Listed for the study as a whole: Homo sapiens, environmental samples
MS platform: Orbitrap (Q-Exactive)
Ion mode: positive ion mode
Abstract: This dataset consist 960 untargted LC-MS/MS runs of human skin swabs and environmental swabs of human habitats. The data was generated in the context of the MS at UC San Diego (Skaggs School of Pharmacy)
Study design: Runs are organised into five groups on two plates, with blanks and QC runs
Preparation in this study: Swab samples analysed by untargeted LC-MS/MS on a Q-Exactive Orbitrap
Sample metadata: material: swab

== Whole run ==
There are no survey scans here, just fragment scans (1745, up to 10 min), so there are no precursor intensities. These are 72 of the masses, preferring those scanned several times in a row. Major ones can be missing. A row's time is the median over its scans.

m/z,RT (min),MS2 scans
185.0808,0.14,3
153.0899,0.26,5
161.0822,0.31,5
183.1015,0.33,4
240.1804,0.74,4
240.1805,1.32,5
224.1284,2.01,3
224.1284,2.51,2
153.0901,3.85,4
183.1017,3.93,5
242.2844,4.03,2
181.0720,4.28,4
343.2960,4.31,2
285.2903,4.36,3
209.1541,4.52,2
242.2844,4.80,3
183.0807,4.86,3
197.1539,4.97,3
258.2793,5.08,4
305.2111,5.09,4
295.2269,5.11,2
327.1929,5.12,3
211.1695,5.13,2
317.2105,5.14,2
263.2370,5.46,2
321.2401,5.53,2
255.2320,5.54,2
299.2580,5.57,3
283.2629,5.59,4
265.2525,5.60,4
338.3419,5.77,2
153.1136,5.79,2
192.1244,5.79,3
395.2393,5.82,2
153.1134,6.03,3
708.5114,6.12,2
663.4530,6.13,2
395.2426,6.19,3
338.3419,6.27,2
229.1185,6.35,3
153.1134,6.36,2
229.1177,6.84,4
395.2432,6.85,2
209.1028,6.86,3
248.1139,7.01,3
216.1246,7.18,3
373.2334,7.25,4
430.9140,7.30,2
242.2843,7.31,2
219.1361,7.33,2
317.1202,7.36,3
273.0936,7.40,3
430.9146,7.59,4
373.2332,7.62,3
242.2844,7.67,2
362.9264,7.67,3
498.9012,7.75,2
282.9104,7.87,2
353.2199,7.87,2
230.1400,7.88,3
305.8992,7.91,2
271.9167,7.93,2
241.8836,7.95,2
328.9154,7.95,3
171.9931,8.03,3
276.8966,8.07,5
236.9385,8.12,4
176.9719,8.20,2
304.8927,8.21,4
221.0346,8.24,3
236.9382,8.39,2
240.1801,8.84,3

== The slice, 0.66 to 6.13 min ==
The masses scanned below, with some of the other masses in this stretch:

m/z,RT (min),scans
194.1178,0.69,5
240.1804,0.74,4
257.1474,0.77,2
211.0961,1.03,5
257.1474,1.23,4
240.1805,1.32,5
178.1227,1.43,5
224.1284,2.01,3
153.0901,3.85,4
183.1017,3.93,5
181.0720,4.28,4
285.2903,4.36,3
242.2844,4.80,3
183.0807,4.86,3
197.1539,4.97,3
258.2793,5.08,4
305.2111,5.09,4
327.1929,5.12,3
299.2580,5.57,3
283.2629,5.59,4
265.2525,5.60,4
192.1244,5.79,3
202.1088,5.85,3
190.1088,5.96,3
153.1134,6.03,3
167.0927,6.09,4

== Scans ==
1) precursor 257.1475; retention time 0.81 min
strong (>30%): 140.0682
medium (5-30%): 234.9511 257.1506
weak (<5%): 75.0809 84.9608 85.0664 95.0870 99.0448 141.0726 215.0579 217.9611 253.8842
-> The ion is C10H22N2NaO4+. Estimated probability 0.96.
Fragment ions: 140.0682: C5H11NNaO2+ | 257.1506: C10H22N2NaO4+ (precursor)

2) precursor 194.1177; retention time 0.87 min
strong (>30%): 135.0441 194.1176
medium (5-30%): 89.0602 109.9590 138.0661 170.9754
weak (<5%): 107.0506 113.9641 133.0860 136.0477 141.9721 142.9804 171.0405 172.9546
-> The ion is C11H16NO2+. Estimated probability 0.99.
Fragment ions: 135.0441: C8H7O2+ | 194.1176: C11H16NO2+ (precursor)

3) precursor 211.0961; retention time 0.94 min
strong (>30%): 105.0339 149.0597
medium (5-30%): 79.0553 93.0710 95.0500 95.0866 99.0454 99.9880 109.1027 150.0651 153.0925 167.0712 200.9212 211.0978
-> C11H15O4+; most likely C11H14O4 as [M+H]+. No structure assigned. Estimated probability 0.96.
Fragment ions: 79.0553: C6H7+ | 93.0710: C7H9+ | 95.0500: C6H7O+ | 95.0866: C7H11+ | 99.0454: C5H7O2+ | 105.0339: C7H5O+ | 149.0597: C9H9O2+ | 153.0925: C9H13O2+ | 167.0712: C9H11O3+ | 211.0978: C11H15O4+ (precursor)
Structure candidates for C11H14O4 [M+H]+, most likely first: 2-(2-Hydroxyethoxy)ethyl benzoate, O=C(OCCOCCO)c1ccccc1, p=0.48 | other, p=0.52

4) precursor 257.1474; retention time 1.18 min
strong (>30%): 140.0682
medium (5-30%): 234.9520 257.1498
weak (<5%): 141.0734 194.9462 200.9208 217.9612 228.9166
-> The ion is C10H22N2NaO4+. Estimated probability 0.96.
Fragment ions: 140.0682: C5H11NNaO2+ | 257.1498: C10H22N2NaO4+ (precursor)

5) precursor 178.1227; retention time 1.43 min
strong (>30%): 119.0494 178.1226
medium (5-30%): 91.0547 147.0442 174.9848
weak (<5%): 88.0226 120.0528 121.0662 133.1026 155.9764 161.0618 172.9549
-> The ion is C11H16NO+. Estimated probability 1.00.
Fragment ions: 91.0547: C7H7+ | 119.0494: C8H7O+ | 121.0662: C8H9O+ | 178.1226: C11H16NO+ (precursor)

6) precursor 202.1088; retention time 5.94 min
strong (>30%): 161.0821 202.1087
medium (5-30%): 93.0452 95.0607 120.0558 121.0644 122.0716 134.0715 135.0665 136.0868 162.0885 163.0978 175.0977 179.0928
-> The ion is C10H12N5+. Estimated probability 0.99.
Fragment ions: 93.0452: C5H5N2+ | 95.0607: C5H7N2+ | 120.0558: C6H6N3+ | 122.0716: C6H8N3+ | 134.0715: C7H8N3+ | 135.0665: C6H7N4+ | 136.0868: C7H10N3+ | 161.0821: C8H9N4+ | 163.0978: C8H11N4+ | 175.0977: C9H11N4+ | 202.1087: C10H12N5+ (precursor)

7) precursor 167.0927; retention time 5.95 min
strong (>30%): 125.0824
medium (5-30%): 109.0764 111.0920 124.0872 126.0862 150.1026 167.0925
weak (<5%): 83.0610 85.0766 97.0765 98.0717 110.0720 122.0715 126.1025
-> C7H11N4O+; most likely C7H10N4O as [M+H]+. No structure assigned. Estimated probability 0.94.
Fragment ions: 109.0764: C6H9N2+ | 111.0920: C6H11N2+ | 122.0715: C6H8N3+ | 124.0872: C6H10N3+ | 125.0824: C5H9N4+ | 167.0925: C7H11N4O+ (precursor)
Structure candidates for C7H10N4O [M+H]+, most likely first: CC(=O)Nc1nc(C)nc(C)n1 (in silico), p=0.06 | CC(=O)Nc1nnc(C)c(C)n1 (in silico), p=0.05 | N-[6-(methylamino)pyrimidin-4-yl]acetamide, CNc1cc(NC(C)=O)ncn1, p=0.04 | other, p=0.85

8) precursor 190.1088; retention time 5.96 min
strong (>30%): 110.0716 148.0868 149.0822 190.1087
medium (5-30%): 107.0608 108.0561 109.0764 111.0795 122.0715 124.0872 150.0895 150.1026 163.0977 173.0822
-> The ion is C9H12N5+. Estimated probability 0.97.
Fragment ions: 107.0608: C6H7N2+ | 108.0561: C5H6N3+ | 109.0764: C6H9N2+ | 110.0716: C5H8N3+ | 122.0715: C6H8N3+ | 124.0872: C6H10N3+ | 148.0868: C8H10N3+ | 149.0822: C7H9N4+ | 150.1026: C8H12N3+ | 163.0977: C8H11N4+ | 173.0822: C9H9N4+ | 190.1087: C9H12N5+ (precursor)

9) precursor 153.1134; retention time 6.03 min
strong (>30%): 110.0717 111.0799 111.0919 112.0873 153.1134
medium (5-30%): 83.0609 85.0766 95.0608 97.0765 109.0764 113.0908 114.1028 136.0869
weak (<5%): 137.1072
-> The ion is C7H13N4+. Estimated probability 1.00.
Fragment ions: 83.0609: C4H7N2+ | 85.0766: C4H9N2+ | 95.0608: C5H7N2+ | 97.0765: C5H9N2+ | 109.0764: C6H9N2+ | 110.0717: C5H8N3+ | 111.0919: C6H11N2+ | 112.0873: C5H10N3+ | 114.1028: C5H12N3+ | 136.0869: C7H10N3+ | 153.1134: C7H13N4+ (precursor)

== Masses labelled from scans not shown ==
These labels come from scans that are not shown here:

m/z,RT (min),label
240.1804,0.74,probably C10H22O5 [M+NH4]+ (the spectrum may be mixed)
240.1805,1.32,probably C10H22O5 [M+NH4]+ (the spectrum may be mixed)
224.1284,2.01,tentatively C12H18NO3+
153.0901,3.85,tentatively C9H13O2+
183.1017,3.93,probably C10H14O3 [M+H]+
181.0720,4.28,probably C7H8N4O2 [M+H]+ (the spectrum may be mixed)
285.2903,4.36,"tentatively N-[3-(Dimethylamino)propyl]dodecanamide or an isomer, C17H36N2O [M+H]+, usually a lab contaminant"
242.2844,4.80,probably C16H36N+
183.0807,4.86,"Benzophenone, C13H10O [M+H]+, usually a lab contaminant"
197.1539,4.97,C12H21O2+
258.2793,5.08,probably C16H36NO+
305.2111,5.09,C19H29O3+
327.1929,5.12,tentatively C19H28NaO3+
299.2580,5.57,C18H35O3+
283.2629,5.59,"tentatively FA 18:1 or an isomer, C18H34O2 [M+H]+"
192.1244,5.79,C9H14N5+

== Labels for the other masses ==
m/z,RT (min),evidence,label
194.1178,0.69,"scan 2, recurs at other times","C11H16NO2+ (perhaps background, or a peak's tail)"
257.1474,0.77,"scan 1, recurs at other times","C10H22N2NaO4+ (perhaps background, or a peak's tail)"
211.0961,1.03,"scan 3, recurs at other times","probably C11H14O4 [M+H]+ (perhaps background, or a peak's tail)"
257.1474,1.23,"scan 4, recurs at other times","C10H22N2NaO4+ (perhaps background, or a peak's tail)"
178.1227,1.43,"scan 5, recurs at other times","C11H16NO+ (perhaps background, or a peak's tail)"
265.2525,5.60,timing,probably [M+H-H2O]+ of the molecule that gives 283.2629 (tentatively FA 18:1 or an isomer)
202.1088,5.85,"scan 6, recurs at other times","C10H12N5+ (perhaps background, or a peak's tail)"
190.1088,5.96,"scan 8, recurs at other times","C9H12N5+ (perhaps background, or a peak's tail)"
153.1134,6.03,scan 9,C7H13N4+
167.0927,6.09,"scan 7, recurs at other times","probably C7H10N4O [M+H]+ (perhaps background, or a peak's tail)"

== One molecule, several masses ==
- At 5.59 min, 2 masses probably come from one molecule, tentatively FA 18:1 or an isomer (C18H34O2): 283.2629 [M+H]+ and 265.2525 [M+H-H2O]+.